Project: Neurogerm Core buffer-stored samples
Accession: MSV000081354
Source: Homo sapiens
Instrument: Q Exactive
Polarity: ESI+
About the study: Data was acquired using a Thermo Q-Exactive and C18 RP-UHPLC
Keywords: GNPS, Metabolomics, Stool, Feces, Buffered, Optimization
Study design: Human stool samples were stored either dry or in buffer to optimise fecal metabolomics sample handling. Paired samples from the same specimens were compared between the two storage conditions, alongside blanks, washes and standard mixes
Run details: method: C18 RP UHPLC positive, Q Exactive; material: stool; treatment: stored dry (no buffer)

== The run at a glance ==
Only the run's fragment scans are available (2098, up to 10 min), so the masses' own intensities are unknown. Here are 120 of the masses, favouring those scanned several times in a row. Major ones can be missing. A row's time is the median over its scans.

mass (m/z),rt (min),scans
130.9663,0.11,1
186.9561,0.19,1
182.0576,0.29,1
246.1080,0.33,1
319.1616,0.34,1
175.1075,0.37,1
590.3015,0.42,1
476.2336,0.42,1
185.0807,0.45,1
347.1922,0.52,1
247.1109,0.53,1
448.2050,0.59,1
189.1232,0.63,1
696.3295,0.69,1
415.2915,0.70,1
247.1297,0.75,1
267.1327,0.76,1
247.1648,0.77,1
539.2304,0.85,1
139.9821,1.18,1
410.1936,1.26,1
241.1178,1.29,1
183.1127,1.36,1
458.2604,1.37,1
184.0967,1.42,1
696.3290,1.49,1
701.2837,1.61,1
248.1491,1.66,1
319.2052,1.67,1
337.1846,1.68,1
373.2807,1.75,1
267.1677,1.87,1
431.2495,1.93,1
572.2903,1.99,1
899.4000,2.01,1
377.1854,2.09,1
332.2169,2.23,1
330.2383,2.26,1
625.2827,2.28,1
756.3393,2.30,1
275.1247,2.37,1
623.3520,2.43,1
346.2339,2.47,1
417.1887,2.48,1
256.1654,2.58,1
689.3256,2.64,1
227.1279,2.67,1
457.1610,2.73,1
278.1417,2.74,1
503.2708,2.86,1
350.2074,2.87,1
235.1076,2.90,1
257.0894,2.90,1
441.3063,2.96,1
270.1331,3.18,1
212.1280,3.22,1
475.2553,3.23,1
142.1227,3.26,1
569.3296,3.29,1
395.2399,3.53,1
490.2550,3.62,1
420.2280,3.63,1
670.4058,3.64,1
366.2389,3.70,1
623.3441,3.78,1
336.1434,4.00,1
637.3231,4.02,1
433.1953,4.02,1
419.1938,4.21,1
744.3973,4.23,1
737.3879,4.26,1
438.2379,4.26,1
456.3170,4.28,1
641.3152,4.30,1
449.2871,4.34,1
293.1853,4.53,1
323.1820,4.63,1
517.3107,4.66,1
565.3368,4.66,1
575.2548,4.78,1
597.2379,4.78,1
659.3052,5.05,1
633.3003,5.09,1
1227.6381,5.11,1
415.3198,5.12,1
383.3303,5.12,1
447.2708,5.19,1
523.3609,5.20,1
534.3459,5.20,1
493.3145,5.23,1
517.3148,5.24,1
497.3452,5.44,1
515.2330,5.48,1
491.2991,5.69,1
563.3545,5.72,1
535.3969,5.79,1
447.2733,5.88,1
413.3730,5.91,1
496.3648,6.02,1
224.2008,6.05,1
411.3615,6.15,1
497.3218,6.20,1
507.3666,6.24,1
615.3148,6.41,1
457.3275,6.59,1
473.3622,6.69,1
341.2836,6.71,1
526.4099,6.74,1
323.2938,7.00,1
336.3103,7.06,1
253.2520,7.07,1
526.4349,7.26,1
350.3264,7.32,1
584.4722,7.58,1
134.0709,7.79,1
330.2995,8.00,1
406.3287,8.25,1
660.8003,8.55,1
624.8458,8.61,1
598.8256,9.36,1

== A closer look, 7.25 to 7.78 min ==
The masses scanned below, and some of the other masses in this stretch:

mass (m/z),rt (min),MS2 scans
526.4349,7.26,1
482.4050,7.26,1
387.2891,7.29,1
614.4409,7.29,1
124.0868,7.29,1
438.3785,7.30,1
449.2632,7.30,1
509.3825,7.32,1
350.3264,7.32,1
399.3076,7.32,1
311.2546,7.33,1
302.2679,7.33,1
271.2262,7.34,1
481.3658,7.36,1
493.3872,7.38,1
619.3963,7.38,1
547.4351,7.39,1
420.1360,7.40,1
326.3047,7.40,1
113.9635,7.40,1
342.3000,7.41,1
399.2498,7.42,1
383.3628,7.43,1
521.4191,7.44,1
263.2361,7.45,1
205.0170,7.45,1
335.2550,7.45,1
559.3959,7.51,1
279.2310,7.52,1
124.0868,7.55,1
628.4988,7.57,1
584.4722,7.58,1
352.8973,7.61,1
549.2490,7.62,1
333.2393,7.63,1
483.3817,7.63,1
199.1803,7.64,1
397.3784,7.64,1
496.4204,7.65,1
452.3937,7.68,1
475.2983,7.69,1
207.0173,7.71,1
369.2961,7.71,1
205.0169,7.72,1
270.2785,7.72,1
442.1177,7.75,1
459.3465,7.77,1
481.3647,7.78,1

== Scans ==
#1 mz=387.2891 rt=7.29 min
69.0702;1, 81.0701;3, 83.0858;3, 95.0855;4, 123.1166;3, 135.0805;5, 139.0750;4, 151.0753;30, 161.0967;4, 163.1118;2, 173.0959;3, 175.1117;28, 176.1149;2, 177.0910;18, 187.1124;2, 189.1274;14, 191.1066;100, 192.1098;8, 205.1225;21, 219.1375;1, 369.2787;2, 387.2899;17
Tentative composition C25H39O3+. (p = 0.89).
Assigned peaks: m/z 95.0855 C7H11+; m/z 135.0805 C9H11O+; m/z 139.0750 C8H11O2+; m/z 151.0753 C9H11O2+; m/z 161.0967 C11H13O+; m/z 175.1117 C12H15O+; m/z 177.0910 C11H13O2+; m/z 189.1274 C13H17O+ loss of C12H22O2; m/z 191.1066 C12H15O2+ loss of C13H24O; m/z 205.1225 C13H17O2+ loss of C12H22O; m/z 387.2899 precursor

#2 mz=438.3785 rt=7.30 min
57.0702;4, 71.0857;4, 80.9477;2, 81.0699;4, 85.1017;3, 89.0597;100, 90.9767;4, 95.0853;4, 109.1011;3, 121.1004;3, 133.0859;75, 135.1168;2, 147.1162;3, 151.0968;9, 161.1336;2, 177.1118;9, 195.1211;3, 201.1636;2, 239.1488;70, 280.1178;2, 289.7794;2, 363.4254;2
Ion C23H52NO6+, likely [M+NH4]+ of C23H48O6; structure open. (p = 0.94). Class: Organooxygen compounds.
Chance of each structure for C23H48O6 [M+NH4]+: 2-[2-[2-[2-(2-tridecoxyethoxy)ethoxy]ethoxy]ethoxy]ethanol, CCCCCCCCCCCCCOCCOCCOCCOCCOCCO 0.22; CCCCCCCCCCCC(C)OCCOCCOCCOCCOCCO (in silico) 0.05; something else 0.73
Assigned peaks: m/z 57.0702 C4H9+; m/z 71.0857 C5H11+; m/z 151.0968 C6H15O4+; m/z 239.1488 C10H23O6+ loss of C13H29N

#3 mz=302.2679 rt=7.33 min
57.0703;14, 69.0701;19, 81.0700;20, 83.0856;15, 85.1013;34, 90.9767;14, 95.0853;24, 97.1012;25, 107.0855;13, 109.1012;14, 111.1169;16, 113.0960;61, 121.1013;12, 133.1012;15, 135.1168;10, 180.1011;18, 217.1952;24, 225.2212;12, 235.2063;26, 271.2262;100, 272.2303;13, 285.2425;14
Ion C17H36NO3+, likely [M+NH4]+ of C17H32O3; structure open. (p = 0.98). Class: Fatty Acyls.
Chance of each structure for C17H32O3 [M+NH4]+: methyl 10-oxohexadecanoate, CCCCCCC(=O)CCCCCCCCC(=O)OC (in silico) 0.11; something else 0.89
Assigned peaks: m/z 57.0703 C4H9+; m/z 69.0701 C5H9+; m/z 81.0700 C6H9+; m/z 83.0856 C6H11+; m/z 85.1013 C6H13+; m/z 95.0853 C7H11+; m/z 97.1012 C7H13+; m/z 107.0855 C8H11+; m/z 109.1012 C8H13+; m/z 111.1169 C8H15+ loss of C9H21NO3; m/z 113.0960 C7H13O+ loss of C10H23NO2; m/z 121.1013 C9H13+; m/z 133.1012 C10H13+; m/z 135.1168 C10H15+; m/z 217.1952 C16H25+; m/z 225.2212 C15H29O+ loss of C2H7NO2; m/z 235.2063 C16H27O+; m/z 271.2262 C16H31O3+ loss of CH5N; m/z 285.2425 C17H33O3+ loss of NH3

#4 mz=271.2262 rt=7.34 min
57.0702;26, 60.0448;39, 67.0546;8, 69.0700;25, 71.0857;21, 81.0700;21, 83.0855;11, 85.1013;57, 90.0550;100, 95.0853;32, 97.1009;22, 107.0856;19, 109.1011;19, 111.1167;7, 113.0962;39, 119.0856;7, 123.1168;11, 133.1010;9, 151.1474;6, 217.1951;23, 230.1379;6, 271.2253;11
Tentative composition C16H31O3+. (p = 0.82).
Assigned peaks: m/z 57.0702 C4H9+; m/z 67.0546 C5H7+; m/z 69.0700 C5H9+; m/z 71.0857 C5H11+; m/z 81.0700 C6H9+ loss of C10H22O3; m/z 83.0855 C6H11+ loss of C10H20O3; m/z 85.1013 C6H13+ loss of C10H18O3; m/z 95.0853 C7H11+ loss of C9H20O3; m/z 97.1009 C7H13+ loss of C9H18O3; m/z 107.0856 C8H11+; m/z 109.1011 C8H13+ loss of C8H18O3; m/z 111.1167 C8H15+ loss of C8H16O3; m/z 113.0962 C7H13O+ loss of C9H18O2; m/z 119.0856 C9H11+; m/z 123.1168 C9H15+ loss of C7H16O3; m/z 133.1010 C10H13+; m/z 151.1474 C11H19+ loss of C5H12O3; m/z 217.1951 C16H25+ loss of 3 H2O; m/z 271.2253 precursor

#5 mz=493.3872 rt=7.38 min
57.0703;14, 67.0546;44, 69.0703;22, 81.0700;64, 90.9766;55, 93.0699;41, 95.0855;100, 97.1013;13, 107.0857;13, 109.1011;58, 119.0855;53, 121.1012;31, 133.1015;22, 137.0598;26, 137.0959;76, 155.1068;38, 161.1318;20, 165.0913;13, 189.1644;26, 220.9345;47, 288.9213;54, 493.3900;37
Formula candidates: C30H53O5+, score 0.59. Assuming C30H53O5+: peaks explained: 189.1644 C14H21+, 165.0913 C10H13O2+, 161.1318 C12H17+, 155.1068 C9H15O2+, 137.0959 C9H13O+, 137.0598 C8H9O2+, 133.1015 C10H13+, 121.1012 C9H13+, 119.0855 C9H11+, 109.1011 C8H13+, 107.0857 C8H11+, 97.1013 C7H13+, 95.0855 C7H11+, 93.0699 C7H9+, 81.0700 C6H9+, 69.0703 C5H9+, 67.0546 C5H7+, 57.0703 C4H9+. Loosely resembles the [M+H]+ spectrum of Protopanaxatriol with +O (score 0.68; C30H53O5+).

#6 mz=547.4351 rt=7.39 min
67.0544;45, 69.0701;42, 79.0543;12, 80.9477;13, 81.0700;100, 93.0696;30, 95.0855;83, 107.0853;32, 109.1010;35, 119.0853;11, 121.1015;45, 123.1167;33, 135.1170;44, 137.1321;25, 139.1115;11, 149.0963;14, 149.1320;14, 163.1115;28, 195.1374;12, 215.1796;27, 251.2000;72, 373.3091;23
Tentative composition C34H59O5+.
Assigned peaks: m/z 67.0544 C5H7+; m/z 69.0701 C5H9+; m/z 79.0543 C6H7+; m/z 81.0700 C6H9+; m/z 93.0696 C7H9+; m/z 95.0855 C7H11+; m/z 107.0853 C8H11+; m/z 109.1010 C8H13+; m/z 119.0853 C9H11+; m/z 121.1015 C9H13+; m/z 123.1167 C9H15+; m/z 135.1170 C10H15+; m/z 137.1321 C10H17+; m/z 139.1115 C9H15O+; m/z 149.0963 C10H13O+; m/z 149.1320 C11H17+; m/z 163.1115 C11H15O+; m/z 195.1374 C12H19O2+; m/z 215.1796 C16H23+; m/z 251.2000 C16H27O2+; m/z 373.3091 C25H41O2+ loss of C9H18O3

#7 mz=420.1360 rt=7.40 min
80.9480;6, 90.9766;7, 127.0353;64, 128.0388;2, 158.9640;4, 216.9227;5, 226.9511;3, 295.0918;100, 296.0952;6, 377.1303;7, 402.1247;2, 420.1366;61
[M+H]+ of C20H19F2N3O5: Dolutegravir, CC1CCOC2Cn3cc(C(=O)NCc4ccc(F)cc4F)c(=O)c(O)c3C(=O)N12, or an isomer much like it. (p = 1.00). Class: Pyridines and derivatives.
Chance of each structure for C20H19F2N3O5 [M+H]+: Dolutegravir, CC1CCOC2Cn3cc(C(=O)NCc4ccc(F)cc4F)c(=O)c(O)c3C(=O)N12 0.47; COc1c2n(cc(C(=O)NCc3ccc(F)cc3F)c1=O)CC1OCC(C)N1C2=O 0.04; something else 0.49
Assigned peaks: m/z 295.0918 C19H13F2O+ loss of CH7N3O4; m/z 377.1303 C19H19F2N2O4+ loss of HNCO; m/z 420.1366 precursor

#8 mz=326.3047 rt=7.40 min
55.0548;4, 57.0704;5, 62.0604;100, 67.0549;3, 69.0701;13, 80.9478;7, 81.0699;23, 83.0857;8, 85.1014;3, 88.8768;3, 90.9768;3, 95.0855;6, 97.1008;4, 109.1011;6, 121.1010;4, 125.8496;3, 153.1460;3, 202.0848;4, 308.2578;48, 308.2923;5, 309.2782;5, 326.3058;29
Lipid: NAE 18:1 (C20H39NO2, [M+H]+).
Assigned peaks: m/z 55.0548 C4H7+; m/z 57.0704 C4H9+; m/z 62.0604 C2H8NO+; m/z 69.0701 C5H9+; m/z 81.0699 C6H9+; m/z 83.0857 C6H11+; m/z 95.0855 C7H11+; m/z 109.1011 C8H13+; m/z 121.1010 C9H13+; m/z 309.2782 C20H37O2+ loss of NH3; m/z 326.3058 precursor

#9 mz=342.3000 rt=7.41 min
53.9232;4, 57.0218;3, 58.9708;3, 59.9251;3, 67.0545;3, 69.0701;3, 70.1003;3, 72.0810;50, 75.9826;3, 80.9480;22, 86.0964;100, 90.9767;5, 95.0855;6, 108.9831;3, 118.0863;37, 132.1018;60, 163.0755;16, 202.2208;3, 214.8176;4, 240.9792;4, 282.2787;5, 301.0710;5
Tentatively Leu-C14:0, CCCCCCCCCCCCCC(=O)NC(CC(C)C)C(=O)O or a related isomer (C20H39NO3, [M+H]+). (p = 0.69).
Assigned peaks: m/z 72.0810 C4H10N+; m/z 86.0964 C5H12N+; m/z 95.0855 C7H11+; m/z 118.0863 C5H12NO2+; m/z 132.1018 C6H14NO2+; m/z 282.2787 C18H36NO+ loss of C2H4O2

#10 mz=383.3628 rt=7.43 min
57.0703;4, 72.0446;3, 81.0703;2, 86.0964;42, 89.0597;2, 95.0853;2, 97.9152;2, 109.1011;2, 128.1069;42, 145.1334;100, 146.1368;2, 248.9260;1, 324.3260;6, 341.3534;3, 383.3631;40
Ion C23H47N2O2+, likely [M+H]+ of C23H46N2O2; structure open. (p = 0.99).
Chance of each structure for C23H46N2O2 [M+H]+: CCCCCCCCCCCCCCCC(=O)NCCCCCNC(C)=O (in silico) 0.19; something else 0.81
Assigned peaks: m/z 86.0964 C5H12N+; m/z 128.1069 C7H14NO+; m/z 145.1334 C7H17N2O+; m/z 324.3260 C21H42NO+ loss of C2H5NO; m/z 383.3631 precursor

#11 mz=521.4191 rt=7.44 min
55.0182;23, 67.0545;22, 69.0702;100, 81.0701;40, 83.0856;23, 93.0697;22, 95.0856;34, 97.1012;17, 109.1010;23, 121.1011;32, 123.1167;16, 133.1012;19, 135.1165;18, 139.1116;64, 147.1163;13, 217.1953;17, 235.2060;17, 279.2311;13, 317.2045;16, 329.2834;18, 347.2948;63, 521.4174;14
Ion C32H57O5+, likely [M+H]+ of C32H56O5; structure open. (p = 0.70).
Assigned peaks: m/z 55.0182 C3H3O+; m/z 67.0545 C5H7+; m/z 69.0702 C5H9+; m/z 81.0701 C6H9+; m/z 83.0856 C6H11+; m/z 93.0697 C7H9+; m/z 95.0856 C7H11+; m/z 97.1012 C7H13+; m/z 109.1010 C8H13+; m/z 121.1011 C9H13+; m/z 123.1167 C9H15+; m/z 133.1012 C10H13+; m/z 135.1165 C10H15+; m/z 139.1116 C9H15O+; m/z 147.1163 C11H15+; m/z 217.1953 C16H25+; m/z 235.2060 C16H27O+; m/z 279.2311 C18H31O2+; m/z 329.2834 C23H37O+ loss of C9H20O4; m/z 347.2948 C23H39O2+ loss of C9H18O3; m/z 521.4174 precursor

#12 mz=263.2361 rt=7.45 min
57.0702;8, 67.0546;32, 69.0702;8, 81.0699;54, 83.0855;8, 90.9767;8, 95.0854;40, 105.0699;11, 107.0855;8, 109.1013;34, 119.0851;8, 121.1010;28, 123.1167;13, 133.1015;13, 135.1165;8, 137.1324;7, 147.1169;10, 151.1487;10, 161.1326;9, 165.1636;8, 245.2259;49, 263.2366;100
The ion is C18H31O+. (p = 1.00). Class: Fatty Acyls.
Assigned peaks: m/z 57.0702 C4H9+; m/z 67.0546 C5H7+ loss of C13H24O; m/z 69.0702 C5H9+ loss of C13H22O; m/z 81.0699 C6H9+ loss of C12H22O; m/z 83.0855 C6H11+ loss of C12H20O; m/z 95.0854 C7H11+ loss of C11H20O; m/z 105.0699 C8H9+ loss of C10H22O; m/z 107.0855 C8H11+ loss of C10H20O; m/z 109.1013 C8H13+ loss of C10H18O; m/z 119.0851 C9H11+ loss of C9H20O; m/z 121.1010 C9H13+ loss of C9H18O; m/z 123.1167 C9H15+ loss of C9H16O; m/z 133.1015 C10H13+ loss of C8H18O; m/z 135.1165 C10H15+ loss of C8H16O; m/z 137.1324 C10H17+ loss of C8H14O; m/z 147.1169 C11H15+ loss of C7H16O; m/z 151.1487 C11H19+ loss of C7H12O; m/z 161.1326 C12H17+ loss of C6H14O; m/z 165.1636 C12H21+ loss of C6H10O; m/z 245.2259 C18H29+ loss of H2O; m/z 263.2366 precursor

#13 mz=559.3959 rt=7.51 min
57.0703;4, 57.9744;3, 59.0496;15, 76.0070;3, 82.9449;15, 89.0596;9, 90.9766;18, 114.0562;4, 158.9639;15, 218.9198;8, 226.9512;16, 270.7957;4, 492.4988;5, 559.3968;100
Tentative composition C32H56NaO6+. This ion alone may not settle the call.

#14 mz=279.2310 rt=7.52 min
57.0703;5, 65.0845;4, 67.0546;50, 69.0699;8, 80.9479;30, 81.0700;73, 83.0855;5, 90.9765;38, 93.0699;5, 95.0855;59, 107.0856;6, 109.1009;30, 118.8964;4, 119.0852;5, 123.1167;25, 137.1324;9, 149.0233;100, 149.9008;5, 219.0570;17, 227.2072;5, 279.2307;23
Tentative composition C18H31O2+. (p = 0.79).
Assigned peaks: m/z 57.0703 C4H9+; m/z 67.0546 C5H7+; m/z 69.0699 C5H9+; m/z 81.0700 C6H9+ loss of C12H22O2; m/z 83.0855 C6H11+ loss of C12H20O2; m/z 93.0699 C7H9+ loss of C11H22O2; m/z 95.0855 C7H11+ loss of C11H20O2; m/z 107.0856 C8H11+ loss of C10H20O2; m/z 109.1009 C8H13+ loss of C10H18O2; m/z 119.0852 C9H11+ loss of C9H20O2; m/z 123.1167 C9H15+ loss of C9H16O2; m/z 137.1324 C10H17+ loss of C8H14O2; m/z 279.2307 precursor

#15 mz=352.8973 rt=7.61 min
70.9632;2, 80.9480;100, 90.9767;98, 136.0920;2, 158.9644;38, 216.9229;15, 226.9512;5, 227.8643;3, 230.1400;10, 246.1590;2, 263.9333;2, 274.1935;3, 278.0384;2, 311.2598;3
Likely inorganic or metal-containing ion. (p = 0.80)

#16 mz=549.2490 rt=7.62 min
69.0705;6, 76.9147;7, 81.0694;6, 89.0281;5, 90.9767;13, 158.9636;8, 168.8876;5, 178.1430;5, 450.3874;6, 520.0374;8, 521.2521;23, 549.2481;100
Small ions: 81.0694 C6H9+, 69.0705 C5H9+.

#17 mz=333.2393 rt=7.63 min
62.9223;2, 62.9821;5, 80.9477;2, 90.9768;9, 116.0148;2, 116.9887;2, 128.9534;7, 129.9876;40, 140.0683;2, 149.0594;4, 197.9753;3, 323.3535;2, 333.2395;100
The ion is C19H34NaO3+. This ion alone may not settle the call.

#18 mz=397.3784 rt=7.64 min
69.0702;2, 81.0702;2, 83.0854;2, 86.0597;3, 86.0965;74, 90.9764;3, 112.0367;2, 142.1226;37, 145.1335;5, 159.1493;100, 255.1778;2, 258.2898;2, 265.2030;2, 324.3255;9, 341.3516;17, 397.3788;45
Ion C24H49N2O2+, likely [M+H]+ of C24H48N2O2; structure open. (p = 0.97).
Chance of each structure for C24H48N2O2 [M+H]+: CCCCCCCCCCCCCCCC(=O)NCCCCCNC(=O)CC (in silico) 0.13; something else 0.87
Assigned peaks: m/z 86.0965 C5H12N+; m/z 142.1226 C8H16NO+; m/z 145.1335 C7H17N2O+; m/z 159.1493 C8H19N2O+; m/z 324.3255 C21H42NO+ loss of C3H7NO; m/z 341.3516 C21H45N2O+ loss of C3H4O; m/z 397.3788 precursor

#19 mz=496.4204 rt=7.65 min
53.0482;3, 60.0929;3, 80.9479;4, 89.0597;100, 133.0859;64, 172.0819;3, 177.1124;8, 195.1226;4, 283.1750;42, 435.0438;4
Ion C26H58NO7+, likely [M+NH4]+ of C26H54O7; structure open. (p = 0.91). Class: Organooxygen compounds.
Assigned peaks: m/z 283.1750 C12H27O7+

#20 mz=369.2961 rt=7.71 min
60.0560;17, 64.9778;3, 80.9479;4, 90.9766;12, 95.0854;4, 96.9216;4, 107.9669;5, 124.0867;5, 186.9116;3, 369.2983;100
Small ions: 124.0867 C6H10N3+, 95.0854 C7H11+.

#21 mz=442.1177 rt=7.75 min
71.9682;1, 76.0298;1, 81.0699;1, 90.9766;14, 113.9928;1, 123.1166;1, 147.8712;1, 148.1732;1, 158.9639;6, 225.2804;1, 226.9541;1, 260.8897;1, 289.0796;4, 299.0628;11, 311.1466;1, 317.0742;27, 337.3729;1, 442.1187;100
Likely Dolutegravir, CC1CCOC2Cn3cc(C(=O)NCc4ccc(F)cc4F)c(=O)c(O)c3C(=O)N12 (C20H19F2N3O5, [M+Na]+). (p = 0.77). Class: Pyridines and derivatives.
Chance of each structure for C20H19F2N3O5 [M+Na]+: Dolutegravir, CC1CCOC2Cn3cc(C(=O)NCc4ccc(F)cc4F)c(=O)c(O)c3C(=O)N12 0.77; CC1CCOC2Cn3cc(C(=O)NCc4c(F)cccc4F)c(=O)c(O)c3C(=O)N12 0.05; something else 0.18

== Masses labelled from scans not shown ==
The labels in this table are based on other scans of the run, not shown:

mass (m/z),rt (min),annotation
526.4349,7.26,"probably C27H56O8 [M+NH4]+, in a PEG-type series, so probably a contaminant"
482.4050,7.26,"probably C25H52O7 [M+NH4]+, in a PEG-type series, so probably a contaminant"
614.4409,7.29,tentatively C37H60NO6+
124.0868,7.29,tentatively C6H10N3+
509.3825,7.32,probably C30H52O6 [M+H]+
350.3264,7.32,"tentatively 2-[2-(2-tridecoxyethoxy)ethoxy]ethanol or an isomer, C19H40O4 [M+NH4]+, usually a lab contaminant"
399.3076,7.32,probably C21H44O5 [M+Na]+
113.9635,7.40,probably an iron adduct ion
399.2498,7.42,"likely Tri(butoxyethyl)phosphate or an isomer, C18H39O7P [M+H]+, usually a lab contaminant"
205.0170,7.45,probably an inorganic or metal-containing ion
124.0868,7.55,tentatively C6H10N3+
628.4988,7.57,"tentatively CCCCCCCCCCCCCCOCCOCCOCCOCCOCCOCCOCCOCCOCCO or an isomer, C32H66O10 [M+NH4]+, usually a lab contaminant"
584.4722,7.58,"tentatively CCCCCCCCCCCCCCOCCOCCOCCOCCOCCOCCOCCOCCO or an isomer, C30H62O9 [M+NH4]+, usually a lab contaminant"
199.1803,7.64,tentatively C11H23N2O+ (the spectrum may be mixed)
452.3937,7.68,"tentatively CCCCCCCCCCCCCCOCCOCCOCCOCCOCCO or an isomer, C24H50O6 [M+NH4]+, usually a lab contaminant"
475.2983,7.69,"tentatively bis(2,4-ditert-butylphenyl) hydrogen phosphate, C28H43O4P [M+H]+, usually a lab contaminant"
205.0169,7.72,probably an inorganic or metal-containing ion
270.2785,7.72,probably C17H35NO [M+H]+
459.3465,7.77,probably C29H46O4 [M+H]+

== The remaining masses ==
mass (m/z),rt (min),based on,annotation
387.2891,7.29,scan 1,tentatively C25H39O3+
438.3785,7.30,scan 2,"probably C23H48O6 [M+NH4]+, in a PEG-type series, so probably a contaminant"
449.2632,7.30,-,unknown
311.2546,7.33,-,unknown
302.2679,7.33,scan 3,probably C17H32O3 [M+NH4]+
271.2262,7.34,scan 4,tentatively C16H31O3+
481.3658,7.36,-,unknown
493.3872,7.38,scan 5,unknown
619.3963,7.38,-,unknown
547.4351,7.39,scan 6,tentatively C34H59O5+
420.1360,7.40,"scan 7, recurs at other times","Dolutegravir or an isomer, C20H19F2N3O5 [M+H]+ (perhaps background, or a peak's tail)"
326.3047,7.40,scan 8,"NAE 18:1, C20H39NO2 [M+H]+"
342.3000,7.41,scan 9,"tentatively Leu-C14:0 or an isomer, C20H39NO3 [M+H]+"
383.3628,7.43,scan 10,probably C23H46N2O2 [M+H]+
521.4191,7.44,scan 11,probably C32H56O5 [M+H]+
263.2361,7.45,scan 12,C18H31O+
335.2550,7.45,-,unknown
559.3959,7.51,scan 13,tentatively C32H56NaO6+
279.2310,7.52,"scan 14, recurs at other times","tentatively C18H31O2+ (perhaps background, or a peak's tail)"
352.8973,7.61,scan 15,probably an inorganic or metal-containing ion
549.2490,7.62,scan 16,unknown
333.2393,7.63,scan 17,probably C19H34NaO3+
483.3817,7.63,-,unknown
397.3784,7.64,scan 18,probably C24H48N2O2 [M+H]+
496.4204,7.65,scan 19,probably C26H54O7 [M+NH4]+
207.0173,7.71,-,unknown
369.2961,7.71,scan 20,unknown
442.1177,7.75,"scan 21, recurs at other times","likely Dolutegravir, C20H19F2N3O5 [M+Na]+ (perhaps background, or a peak's tail)"
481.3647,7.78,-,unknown